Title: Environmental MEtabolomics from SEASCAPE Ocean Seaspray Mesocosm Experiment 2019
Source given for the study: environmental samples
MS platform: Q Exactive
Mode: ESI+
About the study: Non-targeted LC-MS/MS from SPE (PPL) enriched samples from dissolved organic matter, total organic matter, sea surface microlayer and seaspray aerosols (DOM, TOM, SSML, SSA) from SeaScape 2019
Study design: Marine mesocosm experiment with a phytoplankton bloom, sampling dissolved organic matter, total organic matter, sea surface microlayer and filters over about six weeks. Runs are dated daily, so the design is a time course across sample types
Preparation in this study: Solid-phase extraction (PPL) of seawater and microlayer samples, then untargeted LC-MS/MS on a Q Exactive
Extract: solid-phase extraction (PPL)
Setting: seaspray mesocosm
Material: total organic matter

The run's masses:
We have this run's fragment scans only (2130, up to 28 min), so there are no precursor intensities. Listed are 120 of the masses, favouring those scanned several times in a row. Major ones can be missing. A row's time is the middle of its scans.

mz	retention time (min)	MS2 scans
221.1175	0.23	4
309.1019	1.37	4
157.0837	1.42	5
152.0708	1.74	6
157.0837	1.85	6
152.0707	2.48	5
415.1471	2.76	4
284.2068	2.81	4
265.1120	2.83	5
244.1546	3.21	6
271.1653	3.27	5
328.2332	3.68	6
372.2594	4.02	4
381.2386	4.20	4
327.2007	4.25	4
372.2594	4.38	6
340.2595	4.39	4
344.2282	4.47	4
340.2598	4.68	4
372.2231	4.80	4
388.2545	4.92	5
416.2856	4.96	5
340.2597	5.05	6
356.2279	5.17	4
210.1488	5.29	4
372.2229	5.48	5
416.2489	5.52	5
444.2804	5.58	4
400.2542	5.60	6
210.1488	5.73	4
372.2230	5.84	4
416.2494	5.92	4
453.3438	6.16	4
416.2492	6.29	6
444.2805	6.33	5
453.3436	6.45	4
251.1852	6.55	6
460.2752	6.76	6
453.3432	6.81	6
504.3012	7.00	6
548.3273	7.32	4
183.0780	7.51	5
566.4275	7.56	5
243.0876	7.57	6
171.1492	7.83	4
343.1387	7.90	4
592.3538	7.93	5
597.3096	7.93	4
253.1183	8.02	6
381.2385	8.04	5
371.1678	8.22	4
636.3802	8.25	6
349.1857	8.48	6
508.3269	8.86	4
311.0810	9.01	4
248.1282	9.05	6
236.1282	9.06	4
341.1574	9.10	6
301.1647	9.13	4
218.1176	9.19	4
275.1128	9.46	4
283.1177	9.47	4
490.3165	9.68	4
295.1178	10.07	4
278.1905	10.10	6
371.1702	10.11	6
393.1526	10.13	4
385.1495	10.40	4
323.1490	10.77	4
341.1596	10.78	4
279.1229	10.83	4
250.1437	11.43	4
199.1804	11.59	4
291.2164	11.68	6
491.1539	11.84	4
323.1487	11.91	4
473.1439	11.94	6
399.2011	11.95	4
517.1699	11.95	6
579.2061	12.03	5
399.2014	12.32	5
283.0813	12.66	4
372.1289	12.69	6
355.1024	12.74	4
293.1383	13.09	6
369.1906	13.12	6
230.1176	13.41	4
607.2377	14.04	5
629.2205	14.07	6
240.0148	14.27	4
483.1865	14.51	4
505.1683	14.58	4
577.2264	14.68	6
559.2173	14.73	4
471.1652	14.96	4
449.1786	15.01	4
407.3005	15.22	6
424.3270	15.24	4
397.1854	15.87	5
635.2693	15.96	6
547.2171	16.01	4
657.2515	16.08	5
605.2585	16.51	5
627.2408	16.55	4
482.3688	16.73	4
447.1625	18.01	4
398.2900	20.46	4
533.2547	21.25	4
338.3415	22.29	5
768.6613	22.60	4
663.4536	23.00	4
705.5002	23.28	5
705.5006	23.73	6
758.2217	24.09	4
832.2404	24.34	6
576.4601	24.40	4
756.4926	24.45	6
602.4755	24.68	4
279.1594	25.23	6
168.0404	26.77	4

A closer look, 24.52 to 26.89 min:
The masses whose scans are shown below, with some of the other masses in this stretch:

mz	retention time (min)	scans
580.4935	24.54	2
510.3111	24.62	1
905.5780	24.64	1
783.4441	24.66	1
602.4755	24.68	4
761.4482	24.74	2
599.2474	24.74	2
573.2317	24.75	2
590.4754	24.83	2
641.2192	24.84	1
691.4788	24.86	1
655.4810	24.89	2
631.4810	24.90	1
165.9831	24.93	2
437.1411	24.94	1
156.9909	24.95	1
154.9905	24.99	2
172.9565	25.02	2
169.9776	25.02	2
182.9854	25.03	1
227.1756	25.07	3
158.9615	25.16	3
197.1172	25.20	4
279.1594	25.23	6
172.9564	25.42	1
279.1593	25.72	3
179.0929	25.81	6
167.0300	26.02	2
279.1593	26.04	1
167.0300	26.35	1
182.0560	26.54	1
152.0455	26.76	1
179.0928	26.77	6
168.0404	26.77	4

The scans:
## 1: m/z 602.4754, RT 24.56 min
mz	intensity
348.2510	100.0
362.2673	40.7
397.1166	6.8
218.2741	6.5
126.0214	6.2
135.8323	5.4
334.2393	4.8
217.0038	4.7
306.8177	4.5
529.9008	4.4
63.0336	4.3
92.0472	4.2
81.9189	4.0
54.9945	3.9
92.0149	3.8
Ion formula probably C35H65NNaO5+. A better scan would help confirm this. Estimated probability 0.79.
Peak formulas, by exact mass: 92.0472 = C4H7NNa+ | 348.2510 = C19H35NNaO3+ | 362.2673 = C20H37NNaO3+

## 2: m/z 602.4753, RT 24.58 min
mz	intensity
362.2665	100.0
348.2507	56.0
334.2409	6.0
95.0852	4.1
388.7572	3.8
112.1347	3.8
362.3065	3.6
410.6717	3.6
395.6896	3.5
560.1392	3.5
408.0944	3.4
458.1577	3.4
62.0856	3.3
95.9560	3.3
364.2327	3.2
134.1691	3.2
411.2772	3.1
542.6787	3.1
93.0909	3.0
Ion formula probably C35H65NNaO5+. A better scan would help confirm this. Estimated probability 0.79.
Peak formulas, by exact mass: 95.0852 = C7H11+ | 348.2507 = C19H35NNaO3+ | 362.2665 = C20H37NNaO3+

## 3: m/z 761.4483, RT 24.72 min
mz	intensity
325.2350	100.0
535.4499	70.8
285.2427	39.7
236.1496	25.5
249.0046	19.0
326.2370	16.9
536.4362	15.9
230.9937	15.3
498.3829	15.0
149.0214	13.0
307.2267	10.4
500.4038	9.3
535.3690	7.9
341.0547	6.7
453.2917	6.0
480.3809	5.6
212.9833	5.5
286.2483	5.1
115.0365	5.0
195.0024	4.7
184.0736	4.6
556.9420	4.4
Tentatively the lipid SQDG 28:0 (C37H70O12S, [M+Na]+). A better scan would help confirm this. Estimated probability 0.64.
Peak formulas, by exact mass: 115.0365 = C3H8NaO3+ | 149.0214 = C6H6NaO3+ | 212.9833 = C6H6NaO5S+ | 230.9937 = C6H8NaO6S+ | 249.0046 = C6H10NaO7S+ | 285.2427 = C17H33O3+ | 307.2267 = C19H31O3+ | 325.2350 = C17H34NaO4+

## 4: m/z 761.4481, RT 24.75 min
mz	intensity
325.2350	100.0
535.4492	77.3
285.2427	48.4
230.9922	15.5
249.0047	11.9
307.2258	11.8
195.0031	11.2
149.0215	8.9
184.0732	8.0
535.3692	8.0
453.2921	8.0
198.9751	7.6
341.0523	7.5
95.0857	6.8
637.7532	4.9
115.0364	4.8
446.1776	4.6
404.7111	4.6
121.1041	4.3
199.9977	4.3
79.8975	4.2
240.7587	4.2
Likely formula C37H70O12S ([M+Na]+, ion C37H70NaO12S+). Estimated probability 0.87. Class: Glycerolipids. A better scan would help confirm this.
Peak formulas, by exact mass: 95.0857 = C7H11+ | 115.0364 = C3H8NaO3+ | 149.0215 = C6H6NaO3+ | 249.0047 = C6H10NaO7S+ | 285.2427 = C17H33O3+ | 307.2258 = C19H31O3+ | 325.2350 = C17H34NaO4+

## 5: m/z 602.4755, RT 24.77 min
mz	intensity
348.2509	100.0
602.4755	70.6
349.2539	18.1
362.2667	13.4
Likely formula C35H65NO5 ([M+Na]+, ion C35H65NNaO5+). Estimated probability 0.99.
Structure candidates for C35H65NO5 [M+Na]+, most likely first: 0.18 2-[9-[(Z)-hexadec-9-enoyl]oxyheptadecanoylamino]acetic acid, CCCCCCC=CCCCCCCCC(=O)OC(CCCCCCCC)CCCCCCCC(=O)NCC(=O)O | 0.07 COC(=O)CNC(=O)CC(CCCCCCCCCCCC(C)C)OC(=O)CCC=CCCCCCCCC(C)C | 0.04 CC(C)CCCCCCCCC=CCCC(=O)OC(CCCCCCCCCCCC(C)C)CC(=O)NCC(=O)O (in silico) | 0.71 something else
Peak formulas, by exact mass: 348.2509 = C19H35NNaO3+ | 362.2667 = C20H37NNaO3+ | 602.4755 = C35H65NNaO5+ precursor

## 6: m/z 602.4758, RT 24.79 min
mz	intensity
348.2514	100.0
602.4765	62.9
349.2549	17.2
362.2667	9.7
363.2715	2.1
Likely formula C35H65NO5 ([M+Na]+, ion C35H65NNaO5+). Estimated probability 0.99.
Structure candidates for C35H65NO5 [M+Na]+, most likely first: 0.18 2-[9-[(Z)-hexadec-9-enoyl]oxyheptadecanoylamino]acetic acid, CCCCCCC=CCCCCCCCC(=O)OC(CCCCCCCC)CCCCCCCC(=O)NCC(=O)O | 0.07 COC(=O)CNC(=O)CC(CCCCCCCCCCCC(C)C)OC(=O)CCC=CCCCCCCCC(C)C | 0.04 CC(C)CCCCCCCCC=CCCC(=O)OC(CCCCCCCCCCCC(C)C)CC(=O)NCC(=O)O (in silico) | 0.71 something else
Peak formulas, by exact mass: 348.2514 = C19H35NNaO3+ | 362.2667 = C20H37NNaO3+ | 602.4765 = C35H65NNaO5+ precursor

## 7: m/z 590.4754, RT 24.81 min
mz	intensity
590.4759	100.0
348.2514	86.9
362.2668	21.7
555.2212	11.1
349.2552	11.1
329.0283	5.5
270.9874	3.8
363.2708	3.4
Tentatively CC(C)CCCCCCCCCCCC(=O)OC(CCCCCCCCCCCC(C)C)CC(=O)NCC(=O)O or a related isomer (C34H65NO5, [M+Na]+). Estimated probability 0.52. Class: Carboxylic acids and derivatives. Another ion of the same compound would help confirm this.
Peak formulas, by exact mass: 348.2514 = C19H35NNaO3+ | 362.2668 = C20H37NNaO3+ | 590.4759 = C34H65NNaO5+ precursor

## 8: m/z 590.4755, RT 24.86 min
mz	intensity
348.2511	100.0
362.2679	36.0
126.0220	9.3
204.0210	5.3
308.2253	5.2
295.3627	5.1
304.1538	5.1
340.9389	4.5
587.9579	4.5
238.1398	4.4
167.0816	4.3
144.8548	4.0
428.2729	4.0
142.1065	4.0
Likely formula C34H65NO5 ([M+Na]+, ion C34H65NNaO5+). A better scan would help confirm this. Estimated probability 0.93.
Peak formulas, by exact mass: 348.2511 = C19H35NNaO3+

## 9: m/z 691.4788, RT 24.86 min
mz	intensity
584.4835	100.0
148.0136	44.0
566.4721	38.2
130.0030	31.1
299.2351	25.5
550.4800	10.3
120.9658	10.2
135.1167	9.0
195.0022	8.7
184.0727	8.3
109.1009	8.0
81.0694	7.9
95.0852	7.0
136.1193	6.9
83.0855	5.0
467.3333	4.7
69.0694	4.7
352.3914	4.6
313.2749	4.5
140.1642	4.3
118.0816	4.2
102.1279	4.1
Small ions: 135.1167 C10H15+, 109.1009 C8H13+, 95.0852 C7H11+, 83.0855 C6H11+.

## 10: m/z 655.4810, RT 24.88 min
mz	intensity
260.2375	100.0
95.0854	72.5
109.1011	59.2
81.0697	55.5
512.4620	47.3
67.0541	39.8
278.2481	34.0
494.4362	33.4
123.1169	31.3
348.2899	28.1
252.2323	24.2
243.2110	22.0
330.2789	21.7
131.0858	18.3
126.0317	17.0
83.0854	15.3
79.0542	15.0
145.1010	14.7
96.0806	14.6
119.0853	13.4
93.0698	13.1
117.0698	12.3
Small ions: 145.1010 C11H13+, 131.0858 C10H11+, 123.1169 C9H15+, 119.0853 C9H11+, 117.0698 C9H9+, 109.1011 C8H13+, 96.0806 C6H10N+, 95.0854 C7H11+, 93.0698 C7H9+, 83.0854 C6H11+, 81.0697 C6H9+, 79.0542 C6H7+, 67.0541 C5H7+. Tentative formulas, best first: C36H68N2O6P+, score 0.19.

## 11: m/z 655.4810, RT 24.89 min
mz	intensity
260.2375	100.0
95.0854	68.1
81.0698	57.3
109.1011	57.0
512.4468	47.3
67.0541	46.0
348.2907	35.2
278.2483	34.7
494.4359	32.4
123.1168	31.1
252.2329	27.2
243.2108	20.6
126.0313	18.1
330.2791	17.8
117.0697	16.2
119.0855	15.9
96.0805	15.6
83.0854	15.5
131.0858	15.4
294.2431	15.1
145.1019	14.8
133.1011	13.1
Small ions: 133.1011 C10H13+, 131.0858 C10H11+, 123.1168 C9H15+, 119.0855 C9H11+, 117.0697 C9H9+, 109.1011 C8H13+, 96.0805 C6H10N+, 95.0854 C7H11+, 83.0854 C6H11+, 81.0698 C6H9+, 67.0541 C5H7+. Tentative formulas, best first: C36H68N2O6P+, score 0.11.

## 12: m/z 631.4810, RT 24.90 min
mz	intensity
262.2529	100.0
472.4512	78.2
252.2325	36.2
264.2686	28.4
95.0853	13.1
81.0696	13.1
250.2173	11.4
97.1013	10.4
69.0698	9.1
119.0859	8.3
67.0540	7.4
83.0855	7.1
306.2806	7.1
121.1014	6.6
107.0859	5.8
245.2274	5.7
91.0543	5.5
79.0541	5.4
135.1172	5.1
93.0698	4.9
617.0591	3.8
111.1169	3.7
[M+H]+ of PE-Cer 32:2;O2, C34H67N2O6P. Estimated probability 0.95.
Peak formulas, by exact mass: 67.0540 = C5H7+ | 69.0698 = C5H9+ | 79.0541 = C6H7+ | 81.0696 = C6H9+ | 83.0855 = C6H11+ | 91.0543 = C7H7+ | 93.0698 = C7H9+ | 95.0853 = C7H11+ | 97.1013 = C7H13+ | 107.0859 = C8H11+ | 119.0859 = C9H11+ | 121.1014 = C9H13+ | 135.1172 = C10H15+ | 250.2173 = C16H28NO+ | 252.2325 = C16H30NO+ | 262.2529 = C18H32N+ | 264.2686 = C18H34N+ | 472.4512 = C32H58NO+

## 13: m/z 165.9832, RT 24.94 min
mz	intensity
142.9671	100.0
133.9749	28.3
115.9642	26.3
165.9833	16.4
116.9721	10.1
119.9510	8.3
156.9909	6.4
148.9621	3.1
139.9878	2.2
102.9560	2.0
Reads as inorganic or metal-containing ion. Estimated probability 0.80.

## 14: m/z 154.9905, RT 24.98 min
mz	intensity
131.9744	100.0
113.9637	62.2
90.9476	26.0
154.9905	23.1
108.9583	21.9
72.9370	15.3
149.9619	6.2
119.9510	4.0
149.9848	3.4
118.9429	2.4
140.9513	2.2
Reads as inorganic or metal-containing ion. Estimated probability 0.80.

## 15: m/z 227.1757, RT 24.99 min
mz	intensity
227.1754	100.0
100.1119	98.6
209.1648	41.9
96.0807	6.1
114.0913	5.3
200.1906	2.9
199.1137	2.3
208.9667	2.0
Likely formula C12H22N2O2 ([M+H]+, ion C12H23N2O2+). Estimated probability 0.82.
Structure candidates for C12H22N2O2 [M+H]+, most likely first: 0.37 1,8-diazacyclotetradecane-2,7-dione, O=C1CCCCC(=O)NCCCCCCN1 | 0.63 something else
Peak formulas, by exact mass: 96.0807 = C6H10N+ | 100.1119 = C6H14N+ | 114.0913 = C6H12NO+ | 209.1648 = C12H21N2O+ (loss of H2O) | 227.1754 = C12H23N2O2+ precursor

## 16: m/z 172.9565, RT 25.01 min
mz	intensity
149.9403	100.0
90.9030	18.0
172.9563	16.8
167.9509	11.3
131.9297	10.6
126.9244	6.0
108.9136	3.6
Reads as inorganic or metal-containing ion. Estimated probability 0.80.

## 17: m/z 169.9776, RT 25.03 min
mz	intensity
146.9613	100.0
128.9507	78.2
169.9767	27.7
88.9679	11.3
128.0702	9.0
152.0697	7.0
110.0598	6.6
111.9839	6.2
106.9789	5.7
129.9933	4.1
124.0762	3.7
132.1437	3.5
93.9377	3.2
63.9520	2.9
Reads as inorganic or metal-containing ion. Estimated probability 0.80.

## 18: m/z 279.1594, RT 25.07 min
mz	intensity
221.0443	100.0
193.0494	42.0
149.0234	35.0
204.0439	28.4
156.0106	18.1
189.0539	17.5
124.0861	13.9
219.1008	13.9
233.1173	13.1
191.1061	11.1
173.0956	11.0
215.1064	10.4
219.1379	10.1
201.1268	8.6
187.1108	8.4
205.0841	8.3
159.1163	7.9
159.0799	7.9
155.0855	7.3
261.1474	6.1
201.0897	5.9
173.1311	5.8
Ion formula probably C16H23O4+.

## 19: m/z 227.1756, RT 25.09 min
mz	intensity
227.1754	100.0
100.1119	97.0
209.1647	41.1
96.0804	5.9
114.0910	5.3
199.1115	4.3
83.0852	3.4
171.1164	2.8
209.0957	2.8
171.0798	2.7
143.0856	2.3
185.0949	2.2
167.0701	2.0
Likely formula C12H22N2O2 ([M+H]+, ion C12H23N2O2+). Estimated probability 0.81.
Structure candidates for C12H22N2O2 [M+H]+, most likely first: 0.37 1,8-diazacyclotetradecane-2,7-dione, O=C1CCCCC(=O)NCCCCCCN1 | 0.63 something else
Peak formulas, by exact mass: 96.0804 = C6H10N+ | 100.1119 = C6H14N+ | 114.0910 = C6H12NO+ | 209.1647 = C12H21N2O+ (loss of H2O) | 227.1754 = C12H23N2O2+ precursor

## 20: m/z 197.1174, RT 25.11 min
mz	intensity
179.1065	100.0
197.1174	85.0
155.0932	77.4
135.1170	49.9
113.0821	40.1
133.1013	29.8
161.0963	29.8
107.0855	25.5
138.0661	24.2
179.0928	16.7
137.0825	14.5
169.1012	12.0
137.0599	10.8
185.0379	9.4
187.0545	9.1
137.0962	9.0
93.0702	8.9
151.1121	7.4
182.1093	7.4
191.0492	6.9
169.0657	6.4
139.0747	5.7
Likely Loliolide, CC1(C)CC(O)CC2(C)OC(=O)C=C12 (C11H16O3, [M+H]+). Estimated probability 0.77.
Structure candidates for C11H16O3 [M+H]+, most likely first: 0.77 Loliolide, CC1(C)CC(O)CC2(C)OC(=O)C=C12 | 0.23 something else
Peak formulas, by exact mass: 93.0702 = C7H9+ | 107.0855 = C8H11+ (loss of C3H6O3) | 133.1013 = C10H13+ (loss of CH2O2 + H2O) | 135.1170 = C10H15+ (loss of CH2O3) | 137.0599 = C8H9O2+ (loss of C3H8O) | 137.0962 = C9H13O+ (loss of C2H4O2) | 139.0747 = C8H11O2+ (loss of C3H6O) | 151.1121 = C10H15O+ (loss of CH2O2) | 161.0963 = C11H13O+ (loss of 2 H2O) | 179.1065 = C11H15O2+ (loss of H2O) | 197.1174 = C11H17O3+ precursor

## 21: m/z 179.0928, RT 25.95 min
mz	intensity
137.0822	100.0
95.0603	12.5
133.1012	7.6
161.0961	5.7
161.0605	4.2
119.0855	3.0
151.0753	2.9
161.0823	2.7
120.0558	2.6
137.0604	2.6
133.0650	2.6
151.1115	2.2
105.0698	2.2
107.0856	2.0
Ion formula probably C8H11N4O+. Estimated probability 0.82.
Peak formulas, by exact mass: 95.0603 = C5H7N2+ (loss of C3H4N2O) | 137.0822 = C6H9N4+ (loss of C2H2O)

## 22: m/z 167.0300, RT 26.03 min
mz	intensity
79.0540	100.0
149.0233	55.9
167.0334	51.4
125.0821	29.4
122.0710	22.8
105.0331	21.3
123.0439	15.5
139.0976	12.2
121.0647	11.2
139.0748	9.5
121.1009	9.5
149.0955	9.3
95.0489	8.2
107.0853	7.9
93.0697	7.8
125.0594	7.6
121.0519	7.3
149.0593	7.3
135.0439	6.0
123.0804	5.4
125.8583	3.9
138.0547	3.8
Small ions: 95.0489 C6H7O+.

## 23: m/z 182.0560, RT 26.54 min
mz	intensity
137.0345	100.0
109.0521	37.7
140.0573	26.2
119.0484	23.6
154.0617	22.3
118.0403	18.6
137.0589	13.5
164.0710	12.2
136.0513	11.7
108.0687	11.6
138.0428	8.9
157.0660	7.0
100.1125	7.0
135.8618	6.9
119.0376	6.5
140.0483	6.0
Likely formula C7H7N3O3 ([M+H]+, ion C7H8N3O3+). Estimated probability 0.95. Class: Benzene and substituted derivatives.
Structure candidates for C7H7N3O3 [M+H]+, most likely first: 0.07 N-(4-nitroanilino)formamide, O=CNNc1ccc([N+](=O)[O-])cc1 | 0.05 N-(2-nitroanilino)formamide, O=CNNc1ccccc1[N+](=O)[O-] | 0.88 something else
Peak formulas, by exact mass: 108.0687 = C6H8N2+• | 109.0521 = C6H7NO+• | 118.0403 = C6H4N3+ (loss of CH2O2 + H2O) | 119.0484 = C6H5N3+• | 136.0513 = C6H6N3O+ (loss of CH2O2) | 137.0345 = C6H5N2O2+ (loss of CH3NO) | 137.0589 = C6H7N3O+• | 140.0573 = C6H8N2O2+• | 154.0617 = C6H8N3O2+ (loss of CO)

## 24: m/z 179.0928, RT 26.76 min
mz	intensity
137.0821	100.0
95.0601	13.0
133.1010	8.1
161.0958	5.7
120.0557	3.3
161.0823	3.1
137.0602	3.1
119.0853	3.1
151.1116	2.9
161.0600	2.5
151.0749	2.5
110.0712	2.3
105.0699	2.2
Ion formula probably C8H11N4O+. Estimated probability 0.82.
Peak formulas, by exact mass: 95.0601 = C5H7N2+ (loss of C3H4N2O) | 137.0821 = C6H9N4+ (loss of C2H2O)

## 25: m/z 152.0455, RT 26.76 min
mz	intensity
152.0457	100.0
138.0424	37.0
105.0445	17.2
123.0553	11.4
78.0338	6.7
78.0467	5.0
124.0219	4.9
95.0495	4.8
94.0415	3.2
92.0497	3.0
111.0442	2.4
Ion formula C6H6N3O2+; adduct and structure open.

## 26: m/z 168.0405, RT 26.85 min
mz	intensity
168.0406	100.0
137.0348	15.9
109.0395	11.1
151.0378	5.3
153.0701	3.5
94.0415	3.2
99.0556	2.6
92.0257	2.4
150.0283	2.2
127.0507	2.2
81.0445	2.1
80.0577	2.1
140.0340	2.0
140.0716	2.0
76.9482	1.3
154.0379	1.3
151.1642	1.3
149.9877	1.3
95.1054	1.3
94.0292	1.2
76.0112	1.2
Tentative formulas, best first: C6H6N3O3+, score 0.94. Top candidate: [M+H]+ of C6H5N3O3. If C6H6N3O3+: fragments: 109.0395 C5H5N2O+, 94.0292 C5H4NO+, 81.0445 C4H5N2+.

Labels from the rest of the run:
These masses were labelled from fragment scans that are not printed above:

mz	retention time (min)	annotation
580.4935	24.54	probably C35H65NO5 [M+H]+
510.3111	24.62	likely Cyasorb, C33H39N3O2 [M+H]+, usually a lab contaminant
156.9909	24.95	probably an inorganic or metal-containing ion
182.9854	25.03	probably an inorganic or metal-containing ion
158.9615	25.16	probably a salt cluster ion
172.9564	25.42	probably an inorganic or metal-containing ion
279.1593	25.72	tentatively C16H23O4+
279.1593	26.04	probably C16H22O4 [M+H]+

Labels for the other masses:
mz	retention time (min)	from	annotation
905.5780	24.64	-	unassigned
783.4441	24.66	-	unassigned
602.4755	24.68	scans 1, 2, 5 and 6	probably C35H65NO5 [M+Na]+
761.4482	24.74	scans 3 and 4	tentatively SQDG 28:0, C37H70O12S [M+Na]+
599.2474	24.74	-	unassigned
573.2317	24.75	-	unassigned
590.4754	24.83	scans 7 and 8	tentatively CC(C)CCCCCCCCCCCC(=O)OC(CCCCCCCCCCCC(C)C)CC(=O)NCC(=O)O or an isomer, C34H65NO5 [M+Na]+
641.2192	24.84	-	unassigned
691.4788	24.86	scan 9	unassigned
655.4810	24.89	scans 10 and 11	unassigned
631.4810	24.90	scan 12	PE-Cer 32:2;O2, C34H67N2O6P [M+H]+
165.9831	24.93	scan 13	probably an inorganic or metal-containing ion
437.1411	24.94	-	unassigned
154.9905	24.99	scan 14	probably an inorganic or metal-containing ion
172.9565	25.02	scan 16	probably an inorganic or metal-containing ion
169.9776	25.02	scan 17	probably an inorganic or metal-containing ion
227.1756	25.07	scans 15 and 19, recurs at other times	probably C12H22N2O2 [M+H]+ (perhaps background, or a peak's tail)
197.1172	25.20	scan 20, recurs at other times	likely Loliolide, C11H16O3 [M+H]+ (perhaps background, or a peak's tail)
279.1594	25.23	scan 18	tentatively C16H23O4+
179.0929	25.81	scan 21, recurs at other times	tentatively C8H11N4O+ (perhaps background, or a peak's tail)
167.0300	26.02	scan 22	unassigned
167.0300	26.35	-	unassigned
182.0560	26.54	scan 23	probably C7H7N3O3 [M+H]+
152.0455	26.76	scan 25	probably C6H6N3O2+
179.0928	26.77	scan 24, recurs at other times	tentatively C8H11N4O+ (perhaps background, or a peak's tail)
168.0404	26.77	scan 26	unassigned